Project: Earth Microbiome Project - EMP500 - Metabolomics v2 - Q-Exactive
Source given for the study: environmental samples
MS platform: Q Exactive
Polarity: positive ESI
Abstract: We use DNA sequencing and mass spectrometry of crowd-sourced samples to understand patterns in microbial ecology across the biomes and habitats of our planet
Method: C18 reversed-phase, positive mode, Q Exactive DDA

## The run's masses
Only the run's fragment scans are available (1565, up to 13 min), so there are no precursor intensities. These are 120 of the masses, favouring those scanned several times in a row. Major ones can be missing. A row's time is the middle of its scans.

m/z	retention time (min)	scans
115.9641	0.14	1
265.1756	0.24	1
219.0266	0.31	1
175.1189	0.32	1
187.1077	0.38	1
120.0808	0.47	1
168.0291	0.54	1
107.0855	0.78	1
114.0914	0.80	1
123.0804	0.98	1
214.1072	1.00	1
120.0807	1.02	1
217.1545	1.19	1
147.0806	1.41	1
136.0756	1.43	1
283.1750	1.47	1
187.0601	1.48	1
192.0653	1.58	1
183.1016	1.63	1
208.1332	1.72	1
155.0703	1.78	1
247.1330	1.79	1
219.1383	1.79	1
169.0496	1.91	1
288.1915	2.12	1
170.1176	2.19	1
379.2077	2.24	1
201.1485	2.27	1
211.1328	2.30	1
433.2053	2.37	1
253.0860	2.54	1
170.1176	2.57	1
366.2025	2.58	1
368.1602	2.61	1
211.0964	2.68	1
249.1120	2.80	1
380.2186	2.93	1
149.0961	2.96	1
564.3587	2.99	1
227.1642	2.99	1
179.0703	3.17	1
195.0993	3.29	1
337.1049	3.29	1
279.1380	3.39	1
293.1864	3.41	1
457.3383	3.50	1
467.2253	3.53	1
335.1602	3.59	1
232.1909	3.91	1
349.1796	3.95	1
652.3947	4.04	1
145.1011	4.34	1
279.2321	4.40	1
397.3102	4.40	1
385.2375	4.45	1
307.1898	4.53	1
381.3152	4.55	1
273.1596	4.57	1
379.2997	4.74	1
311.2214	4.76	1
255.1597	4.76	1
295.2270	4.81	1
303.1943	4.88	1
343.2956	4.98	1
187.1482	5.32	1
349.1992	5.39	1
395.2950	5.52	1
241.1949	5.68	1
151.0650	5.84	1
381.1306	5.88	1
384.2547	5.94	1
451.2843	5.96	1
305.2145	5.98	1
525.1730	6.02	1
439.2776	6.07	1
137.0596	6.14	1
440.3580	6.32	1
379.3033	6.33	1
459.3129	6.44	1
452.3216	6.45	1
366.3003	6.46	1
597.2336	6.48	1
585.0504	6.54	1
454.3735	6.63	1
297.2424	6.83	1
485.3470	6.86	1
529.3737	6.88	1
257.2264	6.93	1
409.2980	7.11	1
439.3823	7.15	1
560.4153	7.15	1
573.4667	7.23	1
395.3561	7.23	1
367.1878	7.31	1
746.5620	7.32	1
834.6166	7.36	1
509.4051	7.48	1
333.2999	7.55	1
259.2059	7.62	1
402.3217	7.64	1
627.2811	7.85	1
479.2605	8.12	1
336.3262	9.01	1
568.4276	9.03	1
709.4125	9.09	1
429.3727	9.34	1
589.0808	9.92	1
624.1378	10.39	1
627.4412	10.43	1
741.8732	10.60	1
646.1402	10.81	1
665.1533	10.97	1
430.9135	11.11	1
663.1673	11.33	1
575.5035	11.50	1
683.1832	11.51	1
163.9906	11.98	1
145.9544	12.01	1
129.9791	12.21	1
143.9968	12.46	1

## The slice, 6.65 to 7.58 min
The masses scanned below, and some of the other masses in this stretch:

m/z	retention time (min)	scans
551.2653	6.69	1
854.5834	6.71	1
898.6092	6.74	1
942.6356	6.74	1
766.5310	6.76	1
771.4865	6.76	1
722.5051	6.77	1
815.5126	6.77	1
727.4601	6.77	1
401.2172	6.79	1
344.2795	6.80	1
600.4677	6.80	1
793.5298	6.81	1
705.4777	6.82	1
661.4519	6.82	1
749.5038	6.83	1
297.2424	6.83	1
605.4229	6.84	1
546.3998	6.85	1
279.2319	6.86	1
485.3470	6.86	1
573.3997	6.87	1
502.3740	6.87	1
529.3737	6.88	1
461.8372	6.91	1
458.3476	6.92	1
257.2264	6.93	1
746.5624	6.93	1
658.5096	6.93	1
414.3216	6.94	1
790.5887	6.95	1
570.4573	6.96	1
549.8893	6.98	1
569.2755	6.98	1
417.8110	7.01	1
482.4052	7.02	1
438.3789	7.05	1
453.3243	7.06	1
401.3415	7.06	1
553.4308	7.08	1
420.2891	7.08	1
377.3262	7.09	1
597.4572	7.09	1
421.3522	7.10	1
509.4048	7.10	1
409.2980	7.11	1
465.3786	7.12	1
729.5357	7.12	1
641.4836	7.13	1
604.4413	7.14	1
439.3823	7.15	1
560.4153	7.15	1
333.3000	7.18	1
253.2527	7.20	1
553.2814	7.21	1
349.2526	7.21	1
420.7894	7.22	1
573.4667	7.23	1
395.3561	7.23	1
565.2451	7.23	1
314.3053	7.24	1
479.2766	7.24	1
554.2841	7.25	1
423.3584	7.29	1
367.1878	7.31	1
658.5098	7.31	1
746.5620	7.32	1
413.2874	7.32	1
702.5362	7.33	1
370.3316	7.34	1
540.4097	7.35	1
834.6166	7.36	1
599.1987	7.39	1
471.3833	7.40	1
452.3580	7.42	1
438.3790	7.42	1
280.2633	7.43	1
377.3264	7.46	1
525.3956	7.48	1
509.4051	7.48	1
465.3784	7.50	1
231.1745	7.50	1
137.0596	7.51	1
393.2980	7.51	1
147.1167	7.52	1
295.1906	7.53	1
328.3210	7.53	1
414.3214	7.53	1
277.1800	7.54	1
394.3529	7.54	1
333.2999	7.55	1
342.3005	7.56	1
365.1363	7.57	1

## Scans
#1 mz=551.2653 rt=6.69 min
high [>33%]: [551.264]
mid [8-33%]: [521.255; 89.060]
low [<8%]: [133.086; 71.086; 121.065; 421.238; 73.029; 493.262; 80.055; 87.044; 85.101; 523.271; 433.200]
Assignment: Neutral losses: CO to 523.271, CH2O to 521.255. By mass alone: 133.086 C6H13O3+, 121.065 C8H9O+, 89.060 C4H9O2+, 87.044 C4H7O2+, 85.101 C6H13+, 73.029 C3H5O2+, 71.086 C5H11+. Candidate ion formulas, none certain: C32H39O8+ 0.47. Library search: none.

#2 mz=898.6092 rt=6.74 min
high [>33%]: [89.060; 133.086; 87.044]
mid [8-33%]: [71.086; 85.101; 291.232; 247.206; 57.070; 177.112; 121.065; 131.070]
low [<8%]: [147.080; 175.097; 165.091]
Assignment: Tentatively CCCCCCCCCc1ccc(OCCOCCOCCOCCOCCOCCOCCOCCOCCOCCOCCOCCOCCOCCOCCO)cc1 or a related isomer (C45H84O16, [M+NH4]+). Confidence 0.52.
Ranked candidates for C45H84O16 [M+NH4]+: CCCCCCCCCc1ccc(OCCOCCOCCOCCOCCOCCOCCOCCOCCOCCOCCOCCOCCOCCOCCO)cc1 (39%); CCC(C)CCC(CC)c1ccc(OCCOCCOCCOCCOCCOCCOCCOCCOCCOCCOCCOCCOCCOCCOCCO)cc1 (4%); something else (57%)
Fragment ions: 57.070: C4H9+; 71.086: C5H11+; 85.101: C6H13+; 87.044: C4H7O2+; 89.060: C4H9O2+; 121.065: C8H9O+; 131.070: C6H11O3+; 133.086: C6H13O3+; 147.080: C10H11O+; 165.091: C10H13O2+; 175.097: C8H15O4+; 177.112: C8H17O4+; 247.206: C17H27O+; 291.232: C19H31O2+

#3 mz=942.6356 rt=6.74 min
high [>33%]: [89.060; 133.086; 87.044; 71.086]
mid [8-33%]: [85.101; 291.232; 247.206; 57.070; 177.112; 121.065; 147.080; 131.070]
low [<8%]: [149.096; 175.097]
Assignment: Tentatively CCCCCCCCCc1ccc(OCCOCCOCCOCCOCCOCCOCCOCCOCCOCCOCCOCCOCCOCCOCCOCCO)cc1 or a related isomer (C47H88O17, [M+NH4]+). Confidence 0.52.
Ranked candidates for C47H88O17 [M+NH4]+: CCCCCCCCCc1ccc(OCCOCCOCCOCCOCCOCCOCCOCCOCCOCCOCCOCCOCCOCCOCCOCCO)cc1 (37%); CCCCCCC(C)(C)c1ccc(OCCOCCOCCOCCOCCOCCOCCOCCOCCOCCOCCOCCOCCOCCOCCOCCO)cc1 (7%); CCCCCC(C)(CC)c1ccc(OCCOCCOCCOCCOCCOCCOCCOCCOCCOCCOCCOCCOCCOCCOCCOCCO)cc1 (6%); CCCC(C)(CC(C)C)c1ccc(OCCOCCOCCOCCOCCOCCOCCOCCOCCOCCOCCOCCOCCOCCOCCOCCO)cc1 (6%); something else (44%)
Fragment ions: 57.070: C4H9+; 71.086: C5H11+; 85.101: C6H13+; 87.044: C4H7O2+; 89.060: C4H9O2+; 121.065: C8H9O+; 131.070: C6H11O3+; 133.086: C6H13O3+; 147.080: C10H11O+; 149.096: C10H13O+; 175.097: C8H15O4+; 177.112: C8H17O4+; 247.206: C17H27O+; 291.232: C19H31O2+

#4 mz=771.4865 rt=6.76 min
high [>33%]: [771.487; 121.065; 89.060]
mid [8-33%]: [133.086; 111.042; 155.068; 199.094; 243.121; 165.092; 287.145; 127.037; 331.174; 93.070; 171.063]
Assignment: Ion C39H72NaO13+, likely [M+Na]+ of C39H72O13; structure open. Confidence 0.94. Class: Phenol ethers.
Ranked candidates for C39H72O13 [M+Na]+: CCCCCCCCCc1ccc(OCCOCCOCCOCCOCCOCCOCCOCCOCCOCCOCCOCCO)cc1 (17%); CCCCCCCCCOCCOCCOCCOCCOCCOCCOCCOCCOCCOCCOCCOCCOc1ccccc1 (in silico) (7%); CCCCC(CCCC)c1ccc(OCCOCCOCCOCCOCCOCCOCCOCCOCCOCCOCCOCCO)cc1 (3%); something else (73%)
Fragment ions: 89.060: C4H9O2+; 93.070: C7H9+; 111.042: C4H8NaO2+; 121.065: C8H9O+; 127.037: C4H8NaO3+; 133.086: C6H13O3+; 155.068: C6H12NaO3+; 165.092: C10H13O2+; 171.063: C6H12NaO4+; 199.094: C8H16NaO4+; 243.121: C10H20NaO5+; 287.145: C12H24NaO6+; 771.487: C39H72NaO13+ (precursor)

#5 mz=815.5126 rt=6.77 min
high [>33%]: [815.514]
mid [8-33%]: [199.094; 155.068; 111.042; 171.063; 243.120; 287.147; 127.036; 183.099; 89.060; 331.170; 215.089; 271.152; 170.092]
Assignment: Tentative composition C41H76NaO14+. Confidence 0.55.
Fragment ions: 89.060: C4H9O2+; 111.042: C4H8NaO2+; 127.036: C4H8NaO3+; 155.068: C6H12NaO3+; 171.063: C6H12NaO4+; 183.099: C8H16NaO3+; 199.094: C8H16NaO4+; 215.089: C8H16NaO5+; 243.120: C10H20NaO5+; 271.152: C12H24NaO5+; 287.147: C12H24NaO6+; 331.170: C23H23O2+; 815.514: C41H76NaO14+ (precursor)

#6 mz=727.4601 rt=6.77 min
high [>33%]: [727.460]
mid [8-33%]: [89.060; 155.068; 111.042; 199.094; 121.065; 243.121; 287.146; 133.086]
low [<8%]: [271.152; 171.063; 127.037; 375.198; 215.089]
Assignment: Ion C37H68NaO12+, likely [M+Na]+ of C37H68O12; structure open. Confidence 0.90.
Ranked candidates for C37H68O12 [M+Na]+: CCCCCCC(C)(C)c1ccc(OCCOCCOCCOCCOCCOCCOCCOCCOCCOCCOCCO)cc1 (11%); CCCCCCCCCc1ccc(OCCOCCOCCOCCOCCOCCOCCOCCOCCOCCOCCO)cc1 (11%); something else (78%)
Fragment ions: 89.060: C4H9O2+; 111.042: C4H8NaO2+; 121.065: C8H9O+; 127.037: C4H8NaO3+; 133.086: C6H13O3+; 155.068: C6H12NaO3+; 171.063: C6H12NaO4+; 199.094: C8H16NaO4+; 215.089: C8H16NaO5+; 243.121: C10H20NaO5+; 271.152: C12H24NaO5+; 287.146: C12H24NaO6+; 375.198: C16H32NaO8+; 727.460: C37H68NaO12+ (precursor)

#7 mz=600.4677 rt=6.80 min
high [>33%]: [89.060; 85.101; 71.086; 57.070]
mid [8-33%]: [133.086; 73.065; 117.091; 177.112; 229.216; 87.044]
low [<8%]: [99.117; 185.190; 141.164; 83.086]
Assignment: Tentatively CCCCCCCCCCOCC(C)OCC(C)OCCOCCOCCOCCOCCOCCOCCO or a related isomer (C30H62O10, [M+NH4]+). Confidence 0.64. Class: Organooxygen compounds.
Fragment ions: 57.070: C4H9+; 71.086: C5H11+; 73.065: C4H9O+; 83.086: C6H11+; 85.101: C6H13+; 87.044: C4H7O2+; 89.060: C4H9O2+; 99.117: C7H15+; 117.091: C6H13O2+; 133.086: C6H13O3+; 141.164: C10H21+; 177.112: C8H17O4+; 185.190: C12H25O+; 229.216: C14H29O2+

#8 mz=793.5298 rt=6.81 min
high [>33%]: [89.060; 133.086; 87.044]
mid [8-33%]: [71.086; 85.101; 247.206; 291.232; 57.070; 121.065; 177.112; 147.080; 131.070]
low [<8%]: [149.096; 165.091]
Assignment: Tentatively CCCCCCCCCc1ccc(OCCOCCOCCOCCOCCOCCOCCOCCOCCOCCOCCOCCOCCO)cc1 or a related isomer (C41H76O14, [M+H]+). Confidence 0.52. Class: Phenol ethers.
Ranked candidates for C41H76O14 [M+H]+: CCCCCCCCCc1ccc(OCCOCCOCCOCCOCCOCCOCCOCCOCCOCCOCCOCCOCCO)cc1 (31%); CCC(C)CCC(CC)c1ccc(OCCOCCOCCOCCOCCOCCOCCOCCOCCOCCOCCOCCOCCO)cc1 (5%); CCCCCCC(C)(C)c1ccc(OCCOCCOCCOCCOCCOCCOCCOCCOCCOCCOCCOCCOCCO)cc1 (3%); something else (61%)
Fragment ions: 57.070: C4H9+; 71.086: C5H11+; 85.101: C6H13+; 87.044: C4H7O2+; 89.060: C4H9O2+; 121.065: C8H9O+; 131.070: C6H11O3+; 133.086: C6H13O3+; 147.080: C10H11O+; 149.096: C10H13O+; 165.091: C10H13O2+; 177.112: C8H17O4+; 247.206: C17H27O+; 291.232: C19H31O2+

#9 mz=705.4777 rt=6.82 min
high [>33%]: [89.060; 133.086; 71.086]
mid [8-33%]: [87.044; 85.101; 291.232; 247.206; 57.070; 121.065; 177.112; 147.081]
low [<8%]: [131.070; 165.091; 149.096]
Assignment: Elutes with scan 6, and the two masses fit one molecule, C37H68O12, as [M+Na]+ there and [M+H]+ here. Tentatively CCCCCCCCCc1ccc(OCCOCCOCCOCCOCCOCCOCCOCCOCCOCCOCCO)cc1 or a related isomer (C37H68O12, [M+H]+). Confidence 0.52. Class: Phenol ethers.
Ranked candidates for C37H68O12 [M+H]+: CCCCCCCCCc1ccc(OCCOCCOCCOCCOCCOCCOCCOCCOCCOCCOCCO)cc1 (30%); something else (70%)
Fragment ions: 57.070: C4H9+; 71.086: C5H11+; 85.101: C6H13+; 87.044: C4H7O2+; 89.060: C4H9O2+; 121.065: C8H9O+; 131.070: C6H11O3+; 133.086: C6H13O3+; 147.081: C10H11O+; 149.096: C10H13O+; 165.091: C10H13O2+; 177.112: C8H17O4+; 247.206: C17H27O+; 291.232: C19H31O2+

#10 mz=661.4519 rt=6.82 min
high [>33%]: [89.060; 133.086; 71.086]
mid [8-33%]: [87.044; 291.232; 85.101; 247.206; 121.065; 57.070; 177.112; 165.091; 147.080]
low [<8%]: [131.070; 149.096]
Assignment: Tentatively CCCCCCCCCc1ccc(OCCOCCOCCOCCOCCOCCOCCOCCOCCOCCO)cc1 or a related isomer (C35H64O11, [M+H]+). Confidence 0.52. Class: Phenol ethers.
Ranked candidates for C35H64O11 [M+H]+: CCCCCCCCCc1ccc(OCCOCCOCCOCCOCCOCCOCCOCCOCCOCCO)cc1 (33%); CC(C)CC(C)CC(C)c1ccc(OCCOCCOCCOCCOCCOCCOCCOCCOCCOCCO)cc1 (8%); CC(C)C(C)CC(C)(C)c1ccc(OCCOCCOCCOCCOCCOCCOCCOCCOCCOCCO)cc1 (6%); CCCCCCC(C)(C)c1ccc(OCCOCCOCCOCCOCCOCCOCCOCCOCCOCCO)cc1 (4%); CCCCCCCCCc1ccccc1OCCOCCOCCOCCOCCOCCOCCOCCOCCOCCO (3%); something else (46%)
Fragment ions: 57.070: C4H9+; 71.086: C5H11+; 85.101: C6H13+; 87.044: C4H7O2+; 89.060: C4H9O2+; 121.065: C8H9O+; 131.070: C6H11O3+; 133.086: C6H13O3+; 147.080: C10H11O+; 149.096: C10H13O+; 165.091: C10H13O2+; 177.112: C8H17O4+; 247.206: C17H27O+; 291.232: C19H31O2+

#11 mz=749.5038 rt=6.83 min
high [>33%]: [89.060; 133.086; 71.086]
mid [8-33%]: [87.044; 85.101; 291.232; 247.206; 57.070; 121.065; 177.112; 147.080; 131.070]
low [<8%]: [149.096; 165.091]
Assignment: Comes out with scan 4, and together they fit one molecule, C39H72O13, as [M+Na]+ there and [M+H]+ here. Tentatively CCCCCCCCCc1ccc(OCCOCCOCCOCCOCCOCCOCCOCCOCCOCCOCCOCCO)cc1 or a related isomer (C39H72O13, [M+H]+). Confidence 0.52.
Ranked candidates for C39H72O13 [M+H]+: CCCCCCCCCc1ccc(OCCOCCOCCOCCOCCOCCOCCOCCOCCOCCOCCOCCO)cc1 (38%); something else (62%)
Fragment ions: 57.070: C4H9+; 71.086: C5H11+; 85.101: C6H13+; 87.044: C4H7O2+; 89.060: C4H9O2+; 121.065: C8H9O+; 131.070: C6H11O3+; 133.086: C6H13O3+; 147.080: C10H11O+; 149.096: C10H13O+; 165.091: C10H13O2+; 177.112: C8H17O4+; 247.206: C17H27O+; 291.232: C19H31O2+

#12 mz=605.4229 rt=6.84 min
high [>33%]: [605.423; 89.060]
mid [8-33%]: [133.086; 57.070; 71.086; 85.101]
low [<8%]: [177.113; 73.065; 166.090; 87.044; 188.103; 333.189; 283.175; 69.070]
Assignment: Appears at about the same time as scan 7, and together they fit one molecule, C30H62O10, as [M+NH4]+ there and [M+Na]+ here. From this scan alone: [M+Na]+ of C30H62O10; probably Polidocanol, CCCCCCCCCCCCOCCOCCOCCOCCOCCOCCOCCOCCOCCO or a near isomer. Confidence 0.76. Class: Organooxygen compounds. Another ion of the same compound would help confirm this.
Fragment ions: 57.070: C4H9+; 69.070: C5H9+; 71.086: C5H11+; 73.065: C4H9O+; 85.101: C6H13+; 87.044: C4H7O2+; 89.060: C4H9O2+; 133.086: C6H13O3+; 177.113: C8H17O4+; 283.175: C12H27O7+; 333.189: C14H30NaO7+; 605.423: C30H62NaO10+ (precursor)

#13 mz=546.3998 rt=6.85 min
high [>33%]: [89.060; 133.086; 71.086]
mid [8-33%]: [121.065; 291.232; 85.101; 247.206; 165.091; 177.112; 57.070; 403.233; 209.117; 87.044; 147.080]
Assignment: Tentatively CCCCCCCCCc1ccc(OCCOCCOCCOCCOCCOCCOCCO)cc1 or a related isomer (C29H52O8, [M+NH4]+). Confidence 0.52. Class: Benzene and substituted derivatives.
Ranked candidates for C29H52O8 [M+NH4]+: CCCCCCCCCc1ccc(OCCOCCOCCOCCOCCOCCOCCO)cc1 (22%); CCCCCCC(C)(C)c1ccc(OCCOCCOCCOCCOCCOCCOCCO)cc1 (18%); something else (60%)
Fragment ions: 57.070: C4H9+; 71.086: C5H11+; 85.101: C6H13+; 87.044: C4H7O2+; 121.065: C8H9O+; 147.080: C10H11O+; 165.091: C10H13O2+; 209.117: C12H17O3+; 247.206: C17H27O+; 291.232: C19H31O2+; 403.233: C20H35O8+

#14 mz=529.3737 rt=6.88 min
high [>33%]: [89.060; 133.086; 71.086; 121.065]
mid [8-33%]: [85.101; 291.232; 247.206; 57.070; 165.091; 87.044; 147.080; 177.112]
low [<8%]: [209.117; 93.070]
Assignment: Comes out with scan 13, and the two masses fit one molecule, C29H52O8, as [M+NH4]+ there and [M+H]+ here. That would make the ion C29H53O8+.
Ranked candidates for C29H52O8 [M+H]+: CCCCCCCCCc1ccc(OCCOCCOCCOCCOCCOCCOCCO)cc1 (43%); CCCCCCC(C)(C)c1ccc(OCCOCCOCCOCCOCCOCCOCCO)cc1 (5%); CCCCCCCCCc1ccccc1OCCOCCOCCOCCOCCOCCOCCO (3%); something else (49%)
Fragment ions: 57.070: C4H9+; 71.086: C5H11+; 85.101: C6H13+; 87.044: C4H7O2+; 93.070: C7H9+; 121.065: C8H9O+; 147.080: C10H11O+; 165.091: C10H13O2+; 209.117: C12H17O3+; 247.206: C17H27O+; 291.232: C19H31O2+

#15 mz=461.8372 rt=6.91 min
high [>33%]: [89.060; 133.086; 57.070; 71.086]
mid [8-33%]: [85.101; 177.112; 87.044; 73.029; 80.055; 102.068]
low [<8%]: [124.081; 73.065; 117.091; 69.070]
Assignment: By mass alone: 133.086 C6H13O3+, 89.060 C4H9O2+, 87.044 C4H7O2+, 85.101 C6H13+, 73.029 C3H5O2+, 71.086 C5H11+. Formula: undetermined. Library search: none.

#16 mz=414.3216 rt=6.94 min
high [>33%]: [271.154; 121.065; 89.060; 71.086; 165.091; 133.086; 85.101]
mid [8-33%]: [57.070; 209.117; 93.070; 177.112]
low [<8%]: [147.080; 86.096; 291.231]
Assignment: Ion formula C23H44NO5+; adduct and structure open. Confidence 1.00.
Fragment ions: 57.070: C4H9+; 71.086: C5H11+; 85.101: C6H13+; 93.070: C7H9+; 121.065: C8H9O+; 147.080: C10H11O+; 165.091: C10H13O2+; 209.117: C12H17O3+; 271.154: C14H23O5+

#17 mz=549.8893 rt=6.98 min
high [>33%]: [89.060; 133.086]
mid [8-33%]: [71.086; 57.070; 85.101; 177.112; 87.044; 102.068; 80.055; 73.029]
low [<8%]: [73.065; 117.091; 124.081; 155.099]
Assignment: By mass alone: 133.086 C6H13O3+, 117.091 C6H13O2+, 89.060 C4H9O2+, 87.044 C4H7O2+, 85.101 C6H13+, 73.065 C4H9O+, 73.029 C3H5O2+, 71.086 C5H11+, 57.070 C4H9+. Formula: undetermined. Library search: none.

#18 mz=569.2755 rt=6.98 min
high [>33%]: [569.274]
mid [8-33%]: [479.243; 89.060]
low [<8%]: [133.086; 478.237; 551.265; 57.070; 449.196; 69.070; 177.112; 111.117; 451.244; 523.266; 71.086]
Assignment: Neutral losses: H2O to 551.265. Candidate ion formulas, none certain: C27H46NaO9S+ 0.58. If right, neutral C27H46O9S, [M+Na]+. Assuming C27H46NaO9S+: assigned product ions: 551.265 C27H44NaO8S+, 479.243 C24H40NaO6S+, 449.196 C22H34NaO6S+, 177.112 C8H17O4+, 133.086 C6H13O3+, 111.117 C8H15+, 89.060 C4H9O2+, 71.086 C5H11+, 69.070 C5H9+, 57.070 C4H9+. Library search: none.

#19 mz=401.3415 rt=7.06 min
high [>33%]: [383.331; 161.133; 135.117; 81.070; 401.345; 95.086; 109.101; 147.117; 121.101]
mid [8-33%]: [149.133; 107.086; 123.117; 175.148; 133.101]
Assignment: [M+H]+ of C27H44O2. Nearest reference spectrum 24-oxocholesterol (LMST01010133), C12(C)CCC3C(CC=C4CC(O)CCC43C)C1CCC2C(C)CCC(=O)C(C)C; the fit is partial, so an isomer is as likely. Compound class: Lipids and lipid-like molecules > Steroids and steroid derivatives.
Fragment ions: 81.070: C6H9+; 95.086: C7H11+; 107.086: C8H11+; 109.101: C8H13+; 121.101: C9H13+; 123.117: C9H15+; 133.101: C10H13+; 135.117: C10H15+; 147.117: C11H15+; 149.133: C11H17+; 161.133: C12H17+; 175.148: C13H19+; 383.331: C27H43O+ (H2O lost); 401.345: C27H45O2+ (precursor)

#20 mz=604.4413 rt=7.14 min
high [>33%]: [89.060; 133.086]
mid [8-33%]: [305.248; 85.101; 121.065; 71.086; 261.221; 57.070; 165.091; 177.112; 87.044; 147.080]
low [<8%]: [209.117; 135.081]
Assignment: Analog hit: Nonoxynol-9 | CCCCCCCCCc1ccc(OCCOCCOCCOCCOCCOCCOCCOCCOCCO)cc1 | [M+NH4]+ | delta -30.0106 | -CH2O. Likely C32H58O9, observed as [M+NH4]+.
Fragment ions: 57.070: C4H9+; 71.086: C5H11+; 85.101: C6H13+; 87.044: C4H7O2+; 121.065: C8H9O+; 135.081: C9H11O+; 147.080: C10H11O+; 165.091: C10H13O2+; 209.117: C12H17O3+; 261.221: C18H29O+; 305.248: C20H33O2+

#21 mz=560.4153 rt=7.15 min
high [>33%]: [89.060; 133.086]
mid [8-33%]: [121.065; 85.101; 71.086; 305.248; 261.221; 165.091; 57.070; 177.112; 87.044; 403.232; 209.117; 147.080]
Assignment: Ion C30H58NO8+, likely [M+NH4]+ of C30H54O8; structure open. Confidence 0.99.
Fragment ions: 57.070: C4H9+; 71.086: C5H11+; 85.101: C6H13+; 87.044: C4H7O2+; 121.065: C8H9O+; 147.080: C10H11O+; 165.091: C10H13O2+; 209.117: C12H17O3+; 261.221: C18H29O+; 305.248: C20H33O2+; 403.232: C20H35O8+

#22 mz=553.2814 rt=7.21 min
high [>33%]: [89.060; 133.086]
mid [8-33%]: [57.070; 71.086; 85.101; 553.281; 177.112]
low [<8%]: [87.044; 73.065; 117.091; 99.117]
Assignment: By mass alone: 133.086 C6H13O3+, 89.060 C4H9O2+, 87.044 C4H7O2+, 85.101 C6H13+, 71.086 C5H11+. Formula: undetermined. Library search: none.

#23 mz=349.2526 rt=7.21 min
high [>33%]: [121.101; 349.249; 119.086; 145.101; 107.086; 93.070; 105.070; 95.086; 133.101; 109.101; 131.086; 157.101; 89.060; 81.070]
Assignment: By mass alone: 157.101 C12H13+, 145.101 C11H13+, 133.101 C10H13+, 131.086 C10H11+, 121.101 C9H13+, 119.086 C9H11+, 109.101 C8H13+, 107.086 C8H11+, 105.070 C8H9+, 95.086 C7H11+, 93.070 C7H9+, 89.060 C4H9O2+, 81.070 C6H9+. Formula: undetermined. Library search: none.

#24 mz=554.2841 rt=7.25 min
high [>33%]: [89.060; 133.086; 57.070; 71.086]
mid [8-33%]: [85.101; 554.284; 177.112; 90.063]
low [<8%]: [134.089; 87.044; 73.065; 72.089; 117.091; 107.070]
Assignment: By mass alone: 133.086 C6H13O3+, 89.060 C4H9O2+, 87.044 C4H7O2+, 85.101 C6H13+, 73.065 C4H9O+, 71.086 C5H11+. Formula: undetermined. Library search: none.

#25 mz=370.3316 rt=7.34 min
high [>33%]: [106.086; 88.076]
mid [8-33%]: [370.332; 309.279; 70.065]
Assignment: Level 3: C22H43NO3 | [M+H]+ | FA 18:1 amide of diethanolamine or isomer. Class: N-acyl amide.
Fragment ions: 70.065: C4H8N+; 88.076: C4H10NO+; 106.086: C4H12NO2+; 309.279: C20H37O2+ (C2H7NO lost); 370.332: C22H44NO3+ (precursor)

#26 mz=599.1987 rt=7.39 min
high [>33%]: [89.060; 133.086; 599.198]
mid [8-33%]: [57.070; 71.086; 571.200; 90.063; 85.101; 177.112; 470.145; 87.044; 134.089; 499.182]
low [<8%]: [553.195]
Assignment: By mass alone: 133.086 C6H13O3+, 89.060 C4H9O2+, 87.044 C4H7O2+, 85.101 C6H13+, 71.086 C5H11+. Candidate ion formulas, none certain: C28H31N4O11+ 0.09. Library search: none.

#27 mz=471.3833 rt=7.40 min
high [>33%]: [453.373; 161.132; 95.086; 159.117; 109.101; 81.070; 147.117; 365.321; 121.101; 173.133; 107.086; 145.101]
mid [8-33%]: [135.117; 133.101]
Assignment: Ion formula C31H51O3+; adduct and structure open. Confidence 0.99. Class: Steroids and steroid derivatives.
Fragment ions: 81.070: C6H9+; 95.086: C7H11+; 107.086: C8H11+; 109.101: C8H13+; 121.101: C9H13+; 133.101: C10H13+; 135.117: C10H15+; 145.101: C11H13+; 147.117: C11H15+; 159.117: C12H15+; 161.132: C12H17+; 173.133: C13H17+; 365.321: C27H41+; 453.373: C31H49O2+ (H2O lost)

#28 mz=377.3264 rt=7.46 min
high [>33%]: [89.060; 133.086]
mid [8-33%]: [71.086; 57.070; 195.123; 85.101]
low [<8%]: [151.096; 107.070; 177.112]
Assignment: Tentatively 2-[2-[2-(2-tridecoxyethoxy)ethoxy]ethoxy]ethanol, CCCCCCCCCCCCCOCCOCCOCCOCCO or a related isomer (C21H44O5, [M+H]+). Confidence 0.58. Class: Organooxygen compounds.
Fragment ions: 57.070: C4H9+; 71.086: C5H11+; 85.101: C6H13+; 107.070: C4H11O3+; 151.096: C6H15O4+; 195.123: C8H19O5+

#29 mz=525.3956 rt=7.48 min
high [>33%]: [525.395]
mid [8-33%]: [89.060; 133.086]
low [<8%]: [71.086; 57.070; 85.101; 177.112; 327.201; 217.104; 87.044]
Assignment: By mass alone: 133.086 C6H13O3+, 89.060 C4H9O2+, 85.101 C6H13+, 71.086 C5H11+. Formula: undetermined. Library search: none.

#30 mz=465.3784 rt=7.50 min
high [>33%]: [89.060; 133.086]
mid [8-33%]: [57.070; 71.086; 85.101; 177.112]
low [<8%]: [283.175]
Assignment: Ion C25H53O7+, likely [M+H]+ of C25H52O7; structure open. Confidence 0.97. Class: Organooxygen compounds.
Fragment ions: 57.070: C4H9+; 71.086: C5H11+; 85.101: C6H13+; 283.175: C12H27O7+

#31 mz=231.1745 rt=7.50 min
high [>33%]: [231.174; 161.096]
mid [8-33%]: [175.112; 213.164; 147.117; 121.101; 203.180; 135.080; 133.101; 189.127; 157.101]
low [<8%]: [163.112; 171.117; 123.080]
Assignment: Ion formula C16H23O+; adduct and structure open. Confidence 1.00.
Fragment ions: 121.101: C9H13+; 123.080: C8H11O+; 133.101: C10H13+ (C6H10O lost); 135.080: C9H11O+ (C7H12 lost); 147.117: C11H15+ (C5H8O lost); 157.101: C12H13+ (C4H10O lost); 161.096: C11H13O+ (C5H10 lost); 163.112: C11H15O+ (C5H8 lost); 171.117: C13H15+ (C3H8O lost); 175.112: C12H15O+ (C4H8 lost); 189.127: C13H17O+ (C3H6 lost); 203.180: C15H23+ (CO lost); 213.164: C16H21+ (H2O lost); 231.174: C16H23O+ (precursor)

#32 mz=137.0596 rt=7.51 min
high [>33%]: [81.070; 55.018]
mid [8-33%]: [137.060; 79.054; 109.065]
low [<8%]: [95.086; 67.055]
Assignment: Ion formula C8H9O2+; adduct and structure open. Confidence 1.00.
Fragment ions: 55.018: C3H3O+ (C5H6O lost); 79.054: C6H7+ (C2H2O2 lost); 81.070: C6H9+ (C2O2 lost); 109.065: C7H9O+ (CO lost); 137.060: C8H9O2+ (precursor)

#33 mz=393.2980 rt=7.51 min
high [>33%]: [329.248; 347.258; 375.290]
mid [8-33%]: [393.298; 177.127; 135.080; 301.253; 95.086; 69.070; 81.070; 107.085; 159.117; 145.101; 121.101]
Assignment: Ion formula C24H41O4+; adduct and structure open. Confidence 0.99.
Fragment ions: 69.070: C5H9+; 81.070: C6H9+; 95.086: C7H11+; 107.085: C8H11+; 121.101: C9H13+; 135.080: C9H11O+; 145.101: C11H13+; 159.117: C12H15+; 177.127: C12H17O+; 301.253: C21H33O+ (C3H8O3 lost); 329.248: C22H33O2+; 347.258: C22H35O3+ (C2H6O lost); 375.290: C24H39O3+ (H2O lost); 393.298: C24H41O4+ (precursor)

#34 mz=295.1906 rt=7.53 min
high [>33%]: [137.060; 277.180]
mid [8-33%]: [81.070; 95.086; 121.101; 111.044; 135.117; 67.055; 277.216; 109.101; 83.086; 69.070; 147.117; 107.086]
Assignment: Ion formula C17H27O4+; adduct and structure open. Confidence 0.99.
Fragment ions: 67.055: C5H7+; 69.070: C5H9+; 81.070: C6H9+; 83.086: C6H11+; 95.086: C7H11+; 107.086: C8H11+; 109.101: C8H13+; 111.044: C6H7O2+; 121.101: C9H13+; 135.117: C10H15+; 137.060: C8H9O2+; 147.117: C11H15+; 277.180: C17H25O3+ (H2O lost)

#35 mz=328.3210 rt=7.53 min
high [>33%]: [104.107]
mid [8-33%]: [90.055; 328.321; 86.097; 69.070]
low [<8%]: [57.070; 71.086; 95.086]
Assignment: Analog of Pentadecanoyl Ethanolamide (CCCCCCCCCCCCCCC(=O)NCCO); mass difference +42.0470, +C3H6. So [M+H]+ of C20H41NO2. Likely change: C3H6 more (longer chain). The link is tentative.
Fragment ions: 57.070: C4H9+; 69.070: C5H9+; 71.086: C5H11+; 95.086: C7H11+; 104.107: C5H14NO+; 328.321: C20H42NO2+ (precursor)

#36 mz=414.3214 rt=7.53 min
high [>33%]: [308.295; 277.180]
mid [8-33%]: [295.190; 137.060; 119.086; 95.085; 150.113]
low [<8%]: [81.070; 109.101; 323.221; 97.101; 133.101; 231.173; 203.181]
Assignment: Tentative composition C23H44NO5+. Confidence 0.55.
Fragment ions: 81.070: C6H9+; 95.085: C7H11+; 97.101: C7H13+; 109.101: C8H13+; 119.086: C9H11+; 133.101: C10H13+; 137.060: C8H9O2+; 150.113: C6H16NO3+; 308.295: C20H38NO+

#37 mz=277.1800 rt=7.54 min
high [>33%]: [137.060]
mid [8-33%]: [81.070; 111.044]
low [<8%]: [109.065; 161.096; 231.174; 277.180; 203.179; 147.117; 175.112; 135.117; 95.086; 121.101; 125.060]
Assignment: Ion formula C17H25O3+; adduct and structure open. Confidence 1.00.
Fragment ions: 81.070: C6H9+; 109.065: C7H9O+; 111.044: C6H7O2+; 135.117: C10H15+; 137.060: C8H9O2+; 147.117: C11H15+; 161.096: C11H13O+; 175.112: C12H15O+; 203.179: C15H23+ (C2H2O3 lost); 231.174: C16H23O+ (CH2O2 lost); 277.180: C17H25O3+ (precursor)

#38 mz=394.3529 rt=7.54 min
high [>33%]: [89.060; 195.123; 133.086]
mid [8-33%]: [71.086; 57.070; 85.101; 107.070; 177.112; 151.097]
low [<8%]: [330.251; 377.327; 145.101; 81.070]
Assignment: Appears at about the same time as scan 28, and the two masses fit one molecule, C21H44O5, as [M+H]+ there and [M+NH4]+ here. That would make the ion C21H48NO5+.
Fragment ions: 57.070: C4H9+; 71.086: C5H11+; 85.101: C6H13+; 107.070: C4H11O3+; 151.097: C6H15O4+; 195.123: C8H19O5+; 377.327: C21H45O5+ (NH3 lost)

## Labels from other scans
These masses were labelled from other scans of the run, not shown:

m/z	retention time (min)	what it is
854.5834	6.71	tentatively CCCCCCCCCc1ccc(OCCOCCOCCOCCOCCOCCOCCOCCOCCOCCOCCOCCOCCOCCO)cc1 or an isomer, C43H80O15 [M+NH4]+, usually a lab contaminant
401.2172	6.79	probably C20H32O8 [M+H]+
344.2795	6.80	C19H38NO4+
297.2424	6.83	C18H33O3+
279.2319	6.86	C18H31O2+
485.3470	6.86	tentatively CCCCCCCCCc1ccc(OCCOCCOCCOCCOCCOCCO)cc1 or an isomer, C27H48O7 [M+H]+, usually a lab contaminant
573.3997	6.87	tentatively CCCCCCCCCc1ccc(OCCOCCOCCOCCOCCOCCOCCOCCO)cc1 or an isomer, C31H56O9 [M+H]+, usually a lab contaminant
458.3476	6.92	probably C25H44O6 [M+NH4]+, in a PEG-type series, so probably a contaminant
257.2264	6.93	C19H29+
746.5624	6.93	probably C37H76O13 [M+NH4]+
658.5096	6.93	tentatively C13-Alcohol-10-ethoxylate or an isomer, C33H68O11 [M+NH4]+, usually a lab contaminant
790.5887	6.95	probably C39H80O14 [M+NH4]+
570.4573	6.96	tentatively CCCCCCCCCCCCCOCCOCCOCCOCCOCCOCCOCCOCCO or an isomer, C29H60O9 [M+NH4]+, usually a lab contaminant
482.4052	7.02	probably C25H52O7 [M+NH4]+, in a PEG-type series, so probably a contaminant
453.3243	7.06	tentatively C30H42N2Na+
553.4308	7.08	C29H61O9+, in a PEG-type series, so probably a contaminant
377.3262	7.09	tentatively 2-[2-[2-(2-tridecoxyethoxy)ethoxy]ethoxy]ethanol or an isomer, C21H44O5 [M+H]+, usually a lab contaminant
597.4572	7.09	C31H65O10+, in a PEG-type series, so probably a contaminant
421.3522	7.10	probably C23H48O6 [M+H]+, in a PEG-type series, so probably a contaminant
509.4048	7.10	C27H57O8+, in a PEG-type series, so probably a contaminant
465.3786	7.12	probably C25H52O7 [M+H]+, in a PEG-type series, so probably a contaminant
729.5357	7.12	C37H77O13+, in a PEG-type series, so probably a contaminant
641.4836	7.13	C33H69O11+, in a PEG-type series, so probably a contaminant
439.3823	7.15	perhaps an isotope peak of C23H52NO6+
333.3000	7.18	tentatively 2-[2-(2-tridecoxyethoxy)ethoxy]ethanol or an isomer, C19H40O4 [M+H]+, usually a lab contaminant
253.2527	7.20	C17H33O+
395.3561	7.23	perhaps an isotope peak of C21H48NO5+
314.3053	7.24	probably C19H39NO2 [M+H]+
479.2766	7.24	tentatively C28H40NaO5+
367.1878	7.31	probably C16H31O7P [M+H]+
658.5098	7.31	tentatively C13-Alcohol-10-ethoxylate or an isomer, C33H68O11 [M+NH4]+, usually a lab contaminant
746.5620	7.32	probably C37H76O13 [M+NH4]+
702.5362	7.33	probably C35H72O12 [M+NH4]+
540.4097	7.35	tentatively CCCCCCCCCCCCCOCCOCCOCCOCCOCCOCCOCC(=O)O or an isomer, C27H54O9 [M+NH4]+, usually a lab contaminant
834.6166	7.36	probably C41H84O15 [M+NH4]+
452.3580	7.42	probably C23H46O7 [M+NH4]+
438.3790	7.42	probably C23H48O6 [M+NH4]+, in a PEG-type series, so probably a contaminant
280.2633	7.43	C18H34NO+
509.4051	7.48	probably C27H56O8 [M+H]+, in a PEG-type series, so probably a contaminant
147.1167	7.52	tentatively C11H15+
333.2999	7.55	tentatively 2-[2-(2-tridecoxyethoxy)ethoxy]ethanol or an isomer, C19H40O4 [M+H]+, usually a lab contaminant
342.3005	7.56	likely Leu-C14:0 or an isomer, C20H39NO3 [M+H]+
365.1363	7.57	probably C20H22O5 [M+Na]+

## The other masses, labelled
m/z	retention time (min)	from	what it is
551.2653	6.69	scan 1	unlabelled
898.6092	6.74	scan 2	tentatively CCCCCCCCCc1ccc(OCCOCCOCCOCCOCCOCCOCCOCCOCCOCCOCCOCCOCCOCCOCCO)cc1 or an isomer, C45H84O16 [M+NH4]+, usually a lab contaminant
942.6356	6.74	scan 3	tentatively CCCCCCCCCc1ccc(OCCOCCOCCOCCOCCOCCOCCOCCOCCOCCOCCOCCOCCOCCOCCOCCO)cc1 or an isomer, C47H88O17 [M+NH4]+, usually a lab contaminant
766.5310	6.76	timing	probably [M+NH4]+ of the molecule that gives 749.5038 (C39H72O13), usually a lab contaminant
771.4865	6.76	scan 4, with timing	probably [M+Na]+ of the molecule that gives 749.5038 (C39H72O13), usually a lab contaminant
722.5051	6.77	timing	probably [M+NH4]+ of the molecule that gives 705.4777 (C37H68O12), usually a lab contaminant
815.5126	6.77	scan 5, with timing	probably [M+Na]+ of the molecule that gives 793.5298 (C41H76O14), usually a lab contaminant
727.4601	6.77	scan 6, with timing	probably [M+Na]+ of the molecule that gives 705.4777 (C37H68O12), usually a lab contaminant
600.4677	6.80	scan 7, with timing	tentatively CCCCCCCCCCOCC(C)OCC(C)OCCOCCOCCOCCOCCOCCOCCO or an isomer, C30H62O10 [M+NH4]+, usually a lab contaminant, though it may just be [M+NH4]+ of the molecule that gives 605.4229 (likely Polidocanol or an isomer), usually a lab contaminant
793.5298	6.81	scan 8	tentatively CCCCCCCCCc1ccc(OCCOCCOCCOCCOCCOCCOCCOCCOCCOCCOCCOCCOCCO)cc1 or an isomer, C41H76O14 [M+H]+, usually a lab contaminant
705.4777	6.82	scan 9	tentatively CCCCCCCCCc1ccc(OCCOCCOCCOCCOCCOCCOCCOCCOCCOCCOCCO)cc1 or an isomer, C37H68O12 [M+H]+, usually a lab contaminant
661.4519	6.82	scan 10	tentatively CCCCCCCCCc1ccc(OCCOCCOCCOCCOCCOCCOCCOCCOCCOCCO)cc1 or an isomer, C35H64O11 [M+H]+, usually a lab contaminant
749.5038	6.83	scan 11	tentatively CCCCCCCCCc1ccc(OCCOCCOCCOCCOCCOCCOCCOCCOCCOCCOCCOCCO)cc1 or an isomer, C39H72O13 [M+H]+, usually a lab contaminant
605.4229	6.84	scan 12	likely Polidocanol or an isomer, C30H62O10 [M+Na]+, usually a lab contaminant
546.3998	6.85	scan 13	tentatively CCCCCCCCCc1ccc(OCCOCCOCCOCCOCCOCCOCCO)cc1 or an isomer, C29H52O8 [M+NH4]+, usually a lab contaminant
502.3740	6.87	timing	probably [M+NH4]+ of the molecule that gives 485.3470 (tentatively CCCCCCCCCc1ccc(OCCOCCOCCOCCOCCOCCO)cc1 or an isomer), usually a lab contaminant
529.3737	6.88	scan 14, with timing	probably [M+H]+ of the molecule that gives 546.3998 (tentatively CCCCCCCCCc1ccc(OCCOCCOCCOCCOCCOCCOCCO)cc1 or an isomer), usually a lab contaminant
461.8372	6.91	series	probably an ethoxylated polymer, one of a series with steps of C2H4O
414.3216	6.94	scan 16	C23H44NO5+, in a PEG-type series, so probably a contaminant
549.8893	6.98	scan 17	unlabelled
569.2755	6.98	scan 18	unlabelled
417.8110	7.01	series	probably an ethoxylated polymer, one of a series with steps of C2H4O
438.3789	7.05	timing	probably [M+NH4]+ of the molecule that gives 421.3522 (C23H48O6), in a PEG-type series, so probably a contaminant
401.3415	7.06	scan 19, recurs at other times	tentatively 24-oxocholesterol (LMST01010133) or an isomer, C27H44O2 [M+H]+ (perhaps background, or a peak's tail)
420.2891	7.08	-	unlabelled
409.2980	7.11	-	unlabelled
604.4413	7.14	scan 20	probably C32H58O9 [M+NH4]+
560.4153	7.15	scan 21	probably C30H54O8 [M+NH4]+
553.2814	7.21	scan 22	unlabelled
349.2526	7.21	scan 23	unlabelled
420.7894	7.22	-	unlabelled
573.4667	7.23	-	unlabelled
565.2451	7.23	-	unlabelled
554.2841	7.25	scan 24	unlabelled
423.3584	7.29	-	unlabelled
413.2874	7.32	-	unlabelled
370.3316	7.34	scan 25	tentatively FA 18:1 amide of diethanolamine or an isomer, C22H43NO3 [M+H]+, usually a lab contaminant
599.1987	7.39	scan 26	unlabelled
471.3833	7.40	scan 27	C31H51O3+
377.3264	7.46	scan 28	tentatively 2-[2-[2-(2-tridecoxyethoxy)ethoxy]ethoxy]ethanol or an isomer, C21H44O5 [M+H]+, usually a lab contaminant
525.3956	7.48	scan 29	unlabelled
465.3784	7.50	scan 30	probably C25H52O7 [M+H]+, in a PEG-type series, so probably a contaminant
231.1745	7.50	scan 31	C16H23O+
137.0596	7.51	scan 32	C8H9O2+
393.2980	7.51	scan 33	C24H41O4+
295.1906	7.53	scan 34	C17H27O4+
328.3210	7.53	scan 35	probably C20H41NO2 [M+H]+
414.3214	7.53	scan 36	tentatively C23H44NO5+
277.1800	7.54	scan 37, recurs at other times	C17H25O3+ (perhaps background, or a peak's tail)
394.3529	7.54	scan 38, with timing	probably [M+NH4]+ of the molecule that gives 377.3264 (C21H44O5), usually a lab contaminant

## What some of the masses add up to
- At 6.81 min, 2 masses probably come from one molecule, tentatively CCCCCCCCCc1ccc(OCCOCCOCCOCCOCCOCCOCCOCCOCCOCCOCCOCCOCCO)cc1 or an isomer (C41H76O14), usually a lab contaminant: 793.5298 [M+H]+ and 815.5126 [M+Na]+.
- At 6.82 min, 3 masses probably come from one molecule, tentatively CCCCCCCCCc1ccc(OCCOCCOCCOCCOCCOCCOCCOCCOCCOCCOCCO)cc1 or an isomer (C37H68O12), usually a lab contaminant: 705.4777 [M+H]+, 727.4601 [M+Na]+ and 722.5051 [M+NH4]+.
- At 6.83 min, 3 masses probably come from one molecule, tentatively CCCCCCCCCc1ccc(OCCOCCOCCOCCOCCOCCOCCOCCOCCOCCOCCOCCO)cc1 or an isomer (C39H72O13), usually a lab contaminant: 749.5038 [M+H]+, 771.4865 [M+Na]+ and 766.5310 [M+NH4]+.
- At 6.85 min, 2 masses probably come from one molecule, tentatively CCCCCCCCCc1ccc(OCCOCCOCCOCCOCCOCCOCCO)cc1 or an isomer (C29H52O8), usually a lab contaminant: 546.3998 [M+NH4]+ and 529.3737 [M+H]+.
- At 6.86 min, 2 masses probably come from one molecule, tentatively CCCCCCCCCc1ccc(OCCOCCOCCOCCOCCOCCO)cc1 or an isomer (C27H48O7), usually a lab contaminant: 485.3470 [M+H]+ and 502.3740 [M+NH4]+.
- At 7.10 min, 2 masses probably come from one molecule, C23H48O6, in a PEG-type series, so probably a contaminant: 421.3522 [M+H]+ and 438.3789 [M+NH4]+.
- At 7.46 min, 2 masses probably come from one molecule, tentatively 2-[2-[2-(2-tridecoxyethoxy)ethoxy]ethoxy]ethanol or an isomer (C21H44O5), usually a lab contaminant: 377.3264 [M+H]+ and 394.3529 [M+NH4]+.